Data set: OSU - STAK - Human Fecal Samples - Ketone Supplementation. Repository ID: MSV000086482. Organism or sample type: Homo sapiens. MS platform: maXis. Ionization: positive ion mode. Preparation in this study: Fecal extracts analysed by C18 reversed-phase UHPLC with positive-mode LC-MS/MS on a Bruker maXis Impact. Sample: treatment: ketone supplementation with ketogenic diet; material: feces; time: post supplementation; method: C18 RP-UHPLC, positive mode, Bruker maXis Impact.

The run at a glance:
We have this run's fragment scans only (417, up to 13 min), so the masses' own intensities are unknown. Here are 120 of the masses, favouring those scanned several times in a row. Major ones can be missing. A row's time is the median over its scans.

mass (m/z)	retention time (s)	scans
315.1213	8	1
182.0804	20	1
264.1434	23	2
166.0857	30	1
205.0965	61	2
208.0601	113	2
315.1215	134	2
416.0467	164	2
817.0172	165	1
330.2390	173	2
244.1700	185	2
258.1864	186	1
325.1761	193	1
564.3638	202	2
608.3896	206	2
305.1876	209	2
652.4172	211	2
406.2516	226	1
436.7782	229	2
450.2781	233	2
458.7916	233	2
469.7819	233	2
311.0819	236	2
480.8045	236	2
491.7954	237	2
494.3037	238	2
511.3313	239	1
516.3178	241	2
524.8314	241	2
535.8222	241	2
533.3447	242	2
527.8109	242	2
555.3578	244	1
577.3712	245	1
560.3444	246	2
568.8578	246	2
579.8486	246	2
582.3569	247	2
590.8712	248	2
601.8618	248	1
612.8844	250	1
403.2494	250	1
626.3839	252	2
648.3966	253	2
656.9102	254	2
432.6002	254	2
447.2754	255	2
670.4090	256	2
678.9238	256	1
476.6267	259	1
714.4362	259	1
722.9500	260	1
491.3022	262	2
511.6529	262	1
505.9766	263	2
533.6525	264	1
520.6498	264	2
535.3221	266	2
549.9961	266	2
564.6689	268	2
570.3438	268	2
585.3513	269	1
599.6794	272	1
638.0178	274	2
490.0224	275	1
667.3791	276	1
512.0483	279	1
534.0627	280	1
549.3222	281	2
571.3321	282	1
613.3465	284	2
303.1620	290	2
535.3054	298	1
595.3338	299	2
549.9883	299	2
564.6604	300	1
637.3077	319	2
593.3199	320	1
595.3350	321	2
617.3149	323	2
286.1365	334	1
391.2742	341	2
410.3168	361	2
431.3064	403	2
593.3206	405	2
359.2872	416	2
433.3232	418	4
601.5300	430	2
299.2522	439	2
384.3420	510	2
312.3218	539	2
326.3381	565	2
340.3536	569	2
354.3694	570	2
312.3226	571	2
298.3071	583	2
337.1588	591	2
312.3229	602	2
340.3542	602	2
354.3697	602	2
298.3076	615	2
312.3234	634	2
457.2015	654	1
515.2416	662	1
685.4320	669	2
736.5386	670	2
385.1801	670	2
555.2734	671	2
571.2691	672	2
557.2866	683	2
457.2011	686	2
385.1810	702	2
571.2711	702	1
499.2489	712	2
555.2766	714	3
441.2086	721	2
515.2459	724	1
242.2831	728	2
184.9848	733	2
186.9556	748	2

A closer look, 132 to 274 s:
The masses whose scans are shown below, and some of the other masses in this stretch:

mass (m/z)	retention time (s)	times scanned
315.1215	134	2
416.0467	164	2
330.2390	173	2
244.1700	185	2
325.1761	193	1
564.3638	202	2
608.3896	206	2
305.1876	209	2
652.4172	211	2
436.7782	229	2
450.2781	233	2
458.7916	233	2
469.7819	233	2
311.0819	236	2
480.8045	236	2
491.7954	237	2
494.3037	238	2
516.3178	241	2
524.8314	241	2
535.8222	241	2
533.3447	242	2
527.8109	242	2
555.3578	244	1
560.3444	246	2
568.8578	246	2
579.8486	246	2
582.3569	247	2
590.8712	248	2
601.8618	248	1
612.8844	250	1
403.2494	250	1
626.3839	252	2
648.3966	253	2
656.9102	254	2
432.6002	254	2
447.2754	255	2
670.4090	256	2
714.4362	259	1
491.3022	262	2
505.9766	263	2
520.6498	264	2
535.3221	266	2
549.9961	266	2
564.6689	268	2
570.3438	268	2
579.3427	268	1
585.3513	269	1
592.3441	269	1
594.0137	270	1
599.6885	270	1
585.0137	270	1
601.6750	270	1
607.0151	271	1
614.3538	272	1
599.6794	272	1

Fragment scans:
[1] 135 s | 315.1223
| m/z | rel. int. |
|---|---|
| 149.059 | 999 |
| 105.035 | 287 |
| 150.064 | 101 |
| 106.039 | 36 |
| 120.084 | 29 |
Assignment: Likely Diethylene glycol dibenzoate, O=C(OCCOCCOC(=O)c1ccccc1)c1ccccc1 (C18H18O5, [M+H]+).
Structure candidates for C18H18O5 [M+H]+, most likely first: Diethylene glycol dibenzoate, O=C(OCCOCCOC(=O)c1ccccc1)c1ccccc1 (0.84) | not listed (0.16)

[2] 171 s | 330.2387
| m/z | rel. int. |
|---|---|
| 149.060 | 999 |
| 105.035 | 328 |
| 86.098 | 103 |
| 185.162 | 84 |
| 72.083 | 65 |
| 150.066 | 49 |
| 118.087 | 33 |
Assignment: Likely formula C16H31N3O4 ([M+H]+, ion C16H32N3O4+). This scan alone may not settle the call.
Structure candidates for C16H31N3O4 [M+H]+, most likely first: Val-Val-Ile, CCC(C)C(NC(=O)C(NC(=O)C(N)C(C)C)C(C)C)C(=O)O (0.06) | Val-Val-Leu, CC(C)CC(NC(=O)C(NC(=O)C(N)C(C)C)C(C)C)C(=O)O (0.04) | not listed (0.90)

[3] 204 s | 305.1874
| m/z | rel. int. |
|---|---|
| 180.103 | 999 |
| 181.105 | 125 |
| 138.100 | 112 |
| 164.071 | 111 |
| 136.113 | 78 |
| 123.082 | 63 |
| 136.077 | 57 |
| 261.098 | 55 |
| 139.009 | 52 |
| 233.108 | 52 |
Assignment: Ion formula probably C17H25N2O3+. This scan alone may not settle the call.

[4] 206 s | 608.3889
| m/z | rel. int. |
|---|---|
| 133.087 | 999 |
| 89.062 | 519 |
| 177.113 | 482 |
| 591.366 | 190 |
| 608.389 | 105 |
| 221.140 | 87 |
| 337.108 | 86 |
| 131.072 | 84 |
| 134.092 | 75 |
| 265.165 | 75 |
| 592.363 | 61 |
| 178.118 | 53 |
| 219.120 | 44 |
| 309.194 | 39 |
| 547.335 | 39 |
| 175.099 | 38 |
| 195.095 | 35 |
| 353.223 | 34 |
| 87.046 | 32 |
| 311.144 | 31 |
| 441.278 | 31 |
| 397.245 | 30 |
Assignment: Precursor loses NH3 to 591.366. Likely HO-PEG13-OH, OCCOCCOCCOCCOCCOCCOCCOCCOCCOCCOCCOCCOCCO (C26H54O14, [M+NH4]+). Likely class: Organooxygen compounds. This scan alone may not settle the call.
Structure candidates for C26H54O14 [M+NH4]+, most likely first: HO-PEG13-OH, OCCOCCOCCOCCOCCOCCOCCOCCOCCOCCOCCOCCOCCO (0.79) | not listed (0.21)

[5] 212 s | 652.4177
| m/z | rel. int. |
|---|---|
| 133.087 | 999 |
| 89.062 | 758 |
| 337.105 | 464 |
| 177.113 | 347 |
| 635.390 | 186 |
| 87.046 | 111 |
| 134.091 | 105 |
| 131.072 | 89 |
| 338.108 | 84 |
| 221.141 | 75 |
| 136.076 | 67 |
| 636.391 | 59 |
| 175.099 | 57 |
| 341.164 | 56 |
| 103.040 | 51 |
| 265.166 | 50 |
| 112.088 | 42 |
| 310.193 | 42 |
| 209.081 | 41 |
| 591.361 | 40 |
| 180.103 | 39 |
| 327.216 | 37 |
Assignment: Precursor loses NH3 to 635.390. Tentatively HO-PEG14-OH, OCCOCCOCCOCCOCCOCCOCCOCCOCCOCCOCCOCCOCCOCCO (C28H58O15, [M+NH4]+). Likely class: Organooxygen compounds.
Structure candidates for C28H58O15 [M+NH4]+, most likely first: HO-PEG14-OH, OCCOCCOCCOCCOCCOCCOCCOCCOCCOCCOCCOCCOCCOCCO (0.59) | not listed (0.41)

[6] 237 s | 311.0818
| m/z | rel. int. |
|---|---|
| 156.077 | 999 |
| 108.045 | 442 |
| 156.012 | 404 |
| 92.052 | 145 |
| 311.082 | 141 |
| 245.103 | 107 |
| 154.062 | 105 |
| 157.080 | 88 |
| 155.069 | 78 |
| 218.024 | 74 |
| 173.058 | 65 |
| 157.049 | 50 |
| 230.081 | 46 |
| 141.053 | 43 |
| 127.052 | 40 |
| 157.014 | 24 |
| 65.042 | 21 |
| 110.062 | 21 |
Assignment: Likely Sulfadimethoxine, COc1cc(NS(=O)(=O)c2ccc(N)cc2)nc(OC)n1 (C12H14N4O4S, [M+H]+). Likely class: Benzene and substituted derivatives.
Structure candidates for C12H14N4O4S [M+H]+, most likely first: Sulfadimethoxine, COc1cc(NS(=O)(=O)c2ccc(N)cc2)nc(OC)n1 (0.79) | sulphamoprine, COc1cc(OC)nc(NS(=O)(=O)c2ccc(N)cc2)n1 (0.09) | Sulfadoxine, COc1ncnc(NS(=O)(=O)c2ccc(N)cc2)c1OC (0.05) | not listed (0.07)

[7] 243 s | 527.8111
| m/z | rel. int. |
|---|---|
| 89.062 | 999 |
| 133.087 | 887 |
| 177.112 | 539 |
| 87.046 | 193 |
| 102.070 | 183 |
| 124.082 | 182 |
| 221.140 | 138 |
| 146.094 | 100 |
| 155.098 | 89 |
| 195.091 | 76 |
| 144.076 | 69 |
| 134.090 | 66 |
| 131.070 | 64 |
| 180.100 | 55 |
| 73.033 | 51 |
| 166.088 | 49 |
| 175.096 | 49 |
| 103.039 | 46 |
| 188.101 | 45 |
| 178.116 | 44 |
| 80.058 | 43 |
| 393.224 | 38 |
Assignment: By mass alone: 144.076 C5H10N3O2+, 87.046 C4H7O2+. Formula: undetermined. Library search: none.

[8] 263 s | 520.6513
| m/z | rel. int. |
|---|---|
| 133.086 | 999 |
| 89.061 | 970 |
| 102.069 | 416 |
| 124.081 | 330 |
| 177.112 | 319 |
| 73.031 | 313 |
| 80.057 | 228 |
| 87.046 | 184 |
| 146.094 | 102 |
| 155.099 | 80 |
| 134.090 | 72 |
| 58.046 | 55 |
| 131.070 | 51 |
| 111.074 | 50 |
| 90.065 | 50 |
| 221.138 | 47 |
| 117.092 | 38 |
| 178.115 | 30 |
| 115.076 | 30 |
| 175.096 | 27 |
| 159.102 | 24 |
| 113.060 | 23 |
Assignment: By mass alone: 89.061 C4H9O2+, 87.046 C4H7O2+. Possible markers: 89.061 (polyethylene glycol unit). Formula: undetermined. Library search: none.

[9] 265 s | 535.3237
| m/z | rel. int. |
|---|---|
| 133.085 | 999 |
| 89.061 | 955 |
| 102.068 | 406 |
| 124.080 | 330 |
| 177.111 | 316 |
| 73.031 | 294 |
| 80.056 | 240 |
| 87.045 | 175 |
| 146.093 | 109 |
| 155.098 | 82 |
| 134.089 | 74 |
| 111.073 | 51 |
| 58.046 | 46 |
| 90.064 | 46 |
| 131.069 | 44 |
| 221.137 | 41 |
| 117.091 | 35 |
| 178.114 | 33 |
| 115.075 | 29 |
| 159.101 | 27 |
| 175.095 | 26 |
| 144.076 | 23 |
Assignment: By mass alone: 89.061 C4H9O2+, 87.045 C4H7O2+. Possible markers: 89.061 (polyethylene glycol unit). Formula: undetermined. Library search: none.

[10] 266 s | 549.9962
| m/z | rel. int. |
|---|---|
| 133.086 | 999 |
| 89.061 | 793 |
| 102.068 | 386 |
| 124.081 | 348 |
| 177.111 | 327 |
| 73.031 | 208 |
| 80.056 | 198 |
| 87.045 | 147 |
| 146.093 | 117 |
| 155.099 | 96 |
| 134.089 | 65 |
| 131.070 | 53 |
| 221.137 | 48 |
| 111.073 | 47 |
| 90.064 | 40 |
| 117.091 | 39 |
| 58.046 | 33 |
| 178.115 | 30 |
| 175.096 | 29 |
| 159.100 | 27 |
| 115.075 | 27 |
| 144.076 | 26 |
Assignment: By mass alone: 89.061 C4H9O2+, 87.045 C4H7O2+. Possible markers: 89.061 (polyethylene glycol unit). Formula: undetermined. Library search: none.

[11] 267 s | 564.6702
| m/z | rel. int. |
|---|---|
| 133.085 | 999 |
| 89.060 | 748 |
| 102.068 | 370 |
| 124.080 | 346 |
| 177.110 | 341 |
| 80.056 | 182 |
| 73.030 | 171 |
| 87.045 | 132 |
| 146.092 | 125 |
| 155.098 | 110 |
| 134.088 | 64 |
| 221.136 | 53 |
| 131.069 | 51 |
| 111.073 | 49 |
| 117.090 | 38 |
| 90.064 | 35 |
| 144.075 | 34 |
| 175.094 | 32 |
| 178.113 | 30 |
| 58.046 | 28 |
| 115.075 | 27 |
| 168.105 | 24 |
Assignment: By mass alone: 89.060 C4H9O2+, 87.045 C4H7O2+. Possible markers: 89.060 (polyethylene glycol unit). Formula: undetermined. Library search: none.

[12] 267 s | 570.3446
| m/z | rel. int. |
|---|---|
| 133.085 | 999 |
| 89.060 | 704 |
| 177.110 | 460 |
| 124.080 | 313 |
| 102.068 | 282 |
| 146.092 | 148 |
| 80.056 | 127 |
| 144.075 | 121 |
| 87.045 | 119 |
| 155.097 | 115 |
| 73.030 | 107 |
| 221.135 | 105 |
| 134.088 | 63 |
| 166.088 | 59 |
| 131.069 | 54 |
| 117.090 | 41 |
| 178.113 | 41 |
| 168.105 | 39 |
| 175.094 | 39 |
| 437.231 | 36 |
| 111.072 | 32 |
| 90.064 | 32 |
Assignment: By mass alone: 144.075 C5H10N3O2+, 89.060 C4H9O2+, 87.045 C4H7O2+. Possible markers: 89.060 (polyethylene glycol unit). Formula: undetermined. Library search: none.

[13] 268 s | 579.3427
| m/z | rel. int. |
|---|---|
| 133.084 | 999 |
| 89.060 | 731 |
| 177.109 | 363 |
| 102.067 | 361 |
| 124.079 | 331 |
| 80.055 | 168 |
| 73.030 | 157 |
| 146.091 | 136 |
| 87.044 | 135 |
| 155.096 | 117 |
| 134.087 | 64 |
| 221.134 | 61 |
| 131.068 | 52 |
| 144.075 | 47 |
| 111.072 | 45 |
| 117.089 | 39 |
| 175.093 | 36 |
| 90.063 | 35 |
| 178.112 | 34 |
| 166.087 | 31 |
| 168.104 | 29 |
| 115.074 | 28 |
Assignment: By mass alone: 146.091 C5H12N3O2+, 89.060 C4H9O2+, 87.044 C4H7O2+, 73.030 C3H5O2+. Possible markers: 89.060 (polyethylene glycol unit). Formula: undetermined. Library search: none.

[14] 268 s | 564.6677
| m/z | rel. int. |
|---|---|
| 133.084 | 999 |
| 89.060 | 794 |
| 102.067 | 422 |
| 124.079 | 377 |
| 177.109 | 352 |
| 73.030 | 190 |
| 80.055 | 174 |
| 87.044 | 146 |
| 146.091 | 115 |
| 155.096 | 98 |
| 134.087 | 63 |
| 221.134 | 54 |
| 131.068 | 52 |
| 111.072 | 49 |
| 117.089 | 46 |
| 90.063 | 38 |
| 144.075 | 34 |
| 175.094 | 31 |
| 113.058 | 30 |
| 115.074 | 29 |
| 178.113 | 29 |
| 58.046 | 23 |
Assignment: By mass alone: 146.091 C5H12N3O2+, 89.060 C4H9O2+, 87.044 C4H7O2+, 73.030 C3H5O2+. Possible markers: 89.060 (polyethylene glycol unit). Formula: undetermined. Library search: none.

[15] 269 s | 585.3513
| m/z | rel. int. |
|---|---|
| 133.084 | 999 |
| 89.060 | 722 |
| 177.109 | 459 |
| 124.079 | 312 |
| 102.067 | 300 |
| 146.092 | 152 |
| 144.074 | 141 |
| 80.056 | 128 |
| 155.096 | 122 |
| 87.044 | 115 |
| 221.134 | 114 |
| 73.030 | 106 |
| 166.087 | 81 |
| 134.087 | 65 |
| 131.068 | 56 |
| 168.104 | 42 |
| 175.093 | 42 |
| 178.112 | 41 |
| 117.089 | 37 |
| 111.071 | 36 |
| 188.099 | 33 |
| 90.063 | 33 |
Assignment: By mass alone: 89.060 C4H9O2+, 87.044 C4H7O2+, 73.030 C3H5O2+. Possible markers: 89.060 (polyethylene glycol unit). Formula: undetermined. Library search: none.

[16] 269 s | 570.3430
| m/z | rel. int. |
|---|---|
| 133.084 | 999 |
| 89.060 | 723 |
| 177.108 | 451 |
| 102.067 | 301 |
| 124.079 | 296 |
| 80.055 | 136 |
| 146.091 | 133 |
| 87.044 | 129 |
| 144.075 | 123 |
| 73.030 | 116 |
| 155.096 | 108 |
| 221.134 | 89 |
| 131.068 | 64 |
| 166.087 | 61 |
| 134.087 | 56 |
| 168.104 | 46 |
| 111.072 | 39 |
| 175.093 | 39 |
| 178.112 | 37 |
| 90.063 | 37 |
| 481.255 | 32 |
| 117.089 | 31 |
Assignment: By mass alone: 146.091 C5H12N3O2+, 89.060 C4H9O2+, 87.044 C4H7O2+, 73.030 C3H5O2+. Possible markers: 89.060 (polyethylene glycol unit). Formula: undetermined. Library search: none.

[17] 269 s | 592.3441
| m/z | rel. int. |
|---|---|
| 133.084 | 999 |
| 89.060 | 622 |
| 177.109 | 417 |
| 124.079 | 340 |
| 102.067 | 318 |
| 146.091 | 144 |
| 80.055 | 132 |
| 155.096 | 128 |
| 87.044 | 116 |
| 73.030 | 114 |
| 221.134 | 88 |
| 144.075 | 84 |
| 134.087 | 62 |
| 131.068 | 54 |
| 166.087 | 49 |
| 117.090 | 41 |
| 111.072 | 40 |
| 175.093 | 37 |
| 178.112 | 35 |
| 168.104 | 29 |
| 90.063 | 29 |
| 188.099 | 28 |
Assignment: By mass alone: 146.091 C5H12N3O2+, 89.060 C4H9O2+, 87.044 C4H7O2+, 73.030 C3H5O2+. Possible markers: 89.060 (polyethylene glycol unit). Formula: undetermined. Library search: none.

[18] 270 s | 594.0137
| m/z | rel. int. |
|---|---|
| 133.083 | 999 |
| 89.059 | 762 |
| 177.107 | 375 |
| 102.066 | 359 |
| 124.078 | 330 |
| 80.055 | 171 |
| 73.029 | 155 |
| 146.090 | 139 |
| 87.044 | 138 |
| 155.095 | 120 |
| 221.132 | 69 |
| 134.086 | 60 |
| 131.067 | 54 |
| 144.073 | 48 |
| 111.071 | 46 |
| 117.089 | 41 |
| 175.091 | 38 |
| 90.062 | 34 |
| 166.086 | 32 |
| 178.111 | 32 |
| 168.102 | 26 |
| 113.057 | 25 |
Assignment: By mass alone: 89.059 C4H9O2+, 87.044 C4H7O2+, 73.029 C3H5O2+. Possible markers: 89.059 (polyethylene glycol unit). Formula: undetermined. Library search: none.

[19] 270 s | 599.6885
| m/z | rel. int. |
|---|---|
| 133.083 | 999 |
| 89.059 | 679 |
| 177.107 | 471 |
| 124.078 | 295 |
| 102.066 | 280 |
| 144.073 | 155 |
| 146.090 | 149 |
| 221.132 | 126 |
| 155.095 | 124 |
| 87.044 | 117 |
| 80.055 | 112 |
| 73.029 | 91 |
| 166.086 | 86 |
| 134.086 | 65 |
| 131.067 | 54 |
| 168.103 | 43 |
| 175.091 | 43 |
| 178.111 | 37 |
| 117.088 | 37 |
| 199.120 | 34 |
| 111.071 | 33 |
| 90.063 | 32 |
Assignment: By mass alone: 89.059 C4H9O2+, 87.044 C4H7O2+, 73.029 C3H5O2+. Possible markers: 89.059 (polyethylene glycol unit). Formula: undetermined. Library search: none.

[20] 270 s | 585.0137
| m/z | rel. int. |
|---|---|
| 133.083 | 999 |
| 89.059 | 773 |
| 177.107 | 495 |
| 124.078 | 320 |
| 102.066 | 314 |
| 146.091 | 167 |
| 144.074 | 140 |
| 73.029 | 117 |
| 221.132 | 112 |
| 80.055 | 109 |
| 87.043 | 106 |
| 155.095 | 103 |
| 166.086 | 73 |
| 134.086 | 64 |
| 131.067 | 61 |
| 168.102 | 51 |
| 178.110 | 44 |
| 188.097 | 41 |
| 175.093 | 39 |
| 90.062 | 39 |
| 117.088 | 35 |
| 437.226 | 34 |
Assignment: By mass alone: 89.059 C4H9O2+, 87.043 C4H7O2+, 73.029 C3H5O2+. Possible markers: 89.059 (polyethylene glycol unit). Formula: undetermined. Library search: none.

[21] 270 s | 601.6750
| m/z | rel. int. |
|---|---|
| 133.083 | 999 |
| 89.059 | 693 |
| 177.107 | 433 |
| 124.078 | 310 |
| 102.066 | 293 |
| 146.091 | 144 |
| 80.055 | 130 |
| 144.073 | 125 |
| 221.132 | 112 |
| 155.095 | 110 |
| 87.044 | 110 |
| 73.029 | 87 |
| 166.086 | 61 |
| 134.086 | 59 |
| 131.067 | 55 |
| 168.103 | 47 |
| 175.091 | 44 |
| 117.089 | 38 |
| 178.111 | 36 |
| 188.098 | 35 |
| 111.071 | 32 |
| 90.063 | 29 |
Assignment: By mass alone: 89.059 C4H9O2+, 87.044 C4H7O2+, 73.029 C3H5O2+. Possible markers: 89.059 (polyethylene glycol unit). Formula: undetermined. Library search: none.

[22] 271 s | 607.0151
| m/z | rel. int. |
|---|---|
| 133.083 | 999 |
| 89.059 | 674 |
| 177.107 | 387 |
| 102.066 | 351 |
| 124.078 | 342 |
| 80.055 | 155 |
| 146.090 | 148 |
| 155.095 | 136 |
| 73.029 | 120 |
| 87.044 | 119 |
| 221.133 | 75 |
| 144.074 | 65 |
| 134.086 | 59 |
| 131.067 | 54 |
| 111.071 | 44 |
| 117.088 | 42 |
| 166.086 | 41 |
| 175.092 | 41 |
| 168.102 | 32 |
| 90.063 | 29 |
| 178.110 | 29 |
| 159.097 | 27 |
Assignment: By mass alone: 89.059 C4H9O2+, 87.044 C4H7O2+, 73.029 C3H5O2+. Possible markers: 89.059 (polyethylene glycol unit). Formula: undetermined. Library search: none.

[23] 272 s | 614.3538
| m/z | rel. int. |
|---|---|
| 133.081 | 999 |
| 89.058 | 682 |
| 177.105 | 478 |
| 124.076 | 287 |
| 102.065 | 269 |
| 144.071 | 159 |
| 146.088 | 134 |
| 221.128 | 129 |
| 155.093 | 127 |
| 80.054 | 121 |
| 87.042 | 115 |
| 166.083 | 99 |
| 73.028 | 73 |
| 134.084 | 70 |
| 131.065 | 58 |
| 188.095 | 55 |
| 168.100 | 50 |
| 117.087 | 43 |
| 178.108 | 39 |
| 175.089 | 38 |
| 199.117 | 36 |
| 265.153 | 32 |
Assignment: By mass alone: 102.065 C3H8N3O+, 73.028 C3H5O2+. Formula: undetermined. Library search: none.

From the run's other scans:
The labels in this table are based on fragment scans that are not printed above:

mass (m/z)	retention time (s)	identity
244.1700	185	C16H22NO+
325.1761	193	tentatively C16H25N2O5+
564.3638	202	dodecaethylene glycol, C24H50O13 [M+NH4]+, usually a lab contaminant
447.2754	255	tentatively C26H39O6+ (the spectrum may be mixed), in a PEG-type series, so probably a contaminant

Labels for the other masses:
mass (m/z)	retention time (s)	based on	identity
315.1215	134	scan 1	likely Diethylene glycol dibenzoate, C18H18O5 [M+H]+, usually a lab contaminant
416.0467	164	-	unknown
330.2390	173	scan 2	probably C16H31N3O4 [M+H]+
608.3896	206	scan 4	likely HO-PEG13-OH, C26H54O14 [M+NH4]+, usually a lab contaminant
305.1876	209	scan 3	tentatively C17H25N2O3+
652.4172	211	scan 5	tentatively HO-PEG14-OH, C28H58O15 [M+NH4]+, usually a lab contaminant
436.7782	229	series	likely an ethoxylated polymer, in a series 44.026 Da apart in neutral mass
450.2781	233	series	likely an ethoxylated polymer, in a series 44.026 Da apart in neutral mass
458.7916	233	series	likely an ethoxylated polymer, in a series 44.026 Da apart in neutral mass
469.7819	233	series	likely an ethoxylated polymer, in a series 44.026 Da apart in neutral mass
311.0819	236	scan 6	likely Sulfadimethoxine, C12H14N4O4S [M+H]+, often an added standard
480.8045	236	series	likely an ethoxylated polymer, in a series 44.026 Da apart in neutral mass
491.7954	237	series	likely an ethoxylated polymer, in a series 44.026 Da apart in neutral mass
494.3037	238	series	likely an ethoxylated polymer, in a series 44.026 Da apart in neutral mass
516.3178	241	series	likely an ethoxylated polymer, in a series 44.026 Da apart in neutral mass
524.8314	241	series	likely an ethoxylated polymer, in a series 44.026 Da apart in neutral mass
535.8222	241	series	likely an ethoxylated polymer, in a series 44.026 Da apart in neutral mass
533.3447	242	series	likely an ethoxylated polymer, in a series 44.026 Da apart in neutral mass
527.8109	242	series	likely an ethoxylated polymer, in a series 44.026 Da apart in neutral mass
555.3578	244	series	likely an ethoxylated polymer, in a series 44.026 Da apart in neutral mass
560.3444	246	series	likely an ethoxylated polymer, in a series 44.026 Da apart in neutral mass
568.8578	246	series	likely an ethoxylated polymer, in a series 44.026 Da apart in neutral mass
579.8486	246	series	likely an ethoxylated polymer, in a series 44.026 Da apart in neutral mass
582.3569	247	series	likely an ethoxylated polymer, in a series 44.026 Da apart in neutral mass
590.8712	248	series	likely an ethoxylated polymer, in a series 44.026 Da apart in neutral mass
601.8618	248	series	likely an ethoxylated polymer, in a series 44.026 Da apart in neutral mass
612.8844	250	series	likely an ethoxylated polymer, in a series 44.026 Da apart in neutral mass
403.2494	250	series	likely an ethoxylated polymer, in a series 44.026 Da apart in neutral mass
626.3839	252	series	likely an ethoxylated polymer, in a series 44.026 Da apart in neutral mass
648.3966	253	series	likely an ethoxylated polymer, in a series 44.026 Da apart in neutral mass
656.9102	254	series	likely an ethoxylated polymer, in a series 44.026 Da apart in neutral mass
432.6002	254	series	likely an ethoxylated polymer, in a series 44.026 Da apart in neutral mass
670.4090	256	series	likely an ethoxylated polymer, in a series 44.026 Da apart in neutral mass
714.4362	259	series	likely an ethoxylated polymer, in a series 44.026 Da apart in neutral mass
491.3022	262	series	likely an ethoxylated polymer, in a series 44.026 Da apart in neutral mass
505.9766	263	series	likely an ethoxylated polymer, in a series 44.026 Da apart in neutral mass
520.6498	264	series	likely an ethoxylated polymer, in a series 44.026 Da apart in neutral mass
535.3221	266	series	likely an ethoxylated polymer, in a series 44.026 Da apart in neutral mass
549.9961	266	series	likely an ethoxylated polymer, in a series 44.026 Da apart in neutral mass
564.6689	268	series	likely an ethoxylated polymer, in a series 44.026 Da apart in neutral mass
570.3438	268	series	likely an ethoxylated polymer, in a series 44.026 Da apart in neutral mass
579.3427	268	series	likely an ethoxylated polymer, in a series 44.026 Da apart in neutral mass
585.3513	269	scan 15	unknown
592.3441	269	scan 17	unknown
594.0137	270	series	likely an ethoxylated polymer, in a series 44.026 Da apart in neutral mass
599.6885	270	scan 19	unknown
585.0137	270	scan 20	unknown
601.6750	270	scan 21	unknown
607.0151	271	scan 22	unknown
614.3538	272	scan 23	unknown
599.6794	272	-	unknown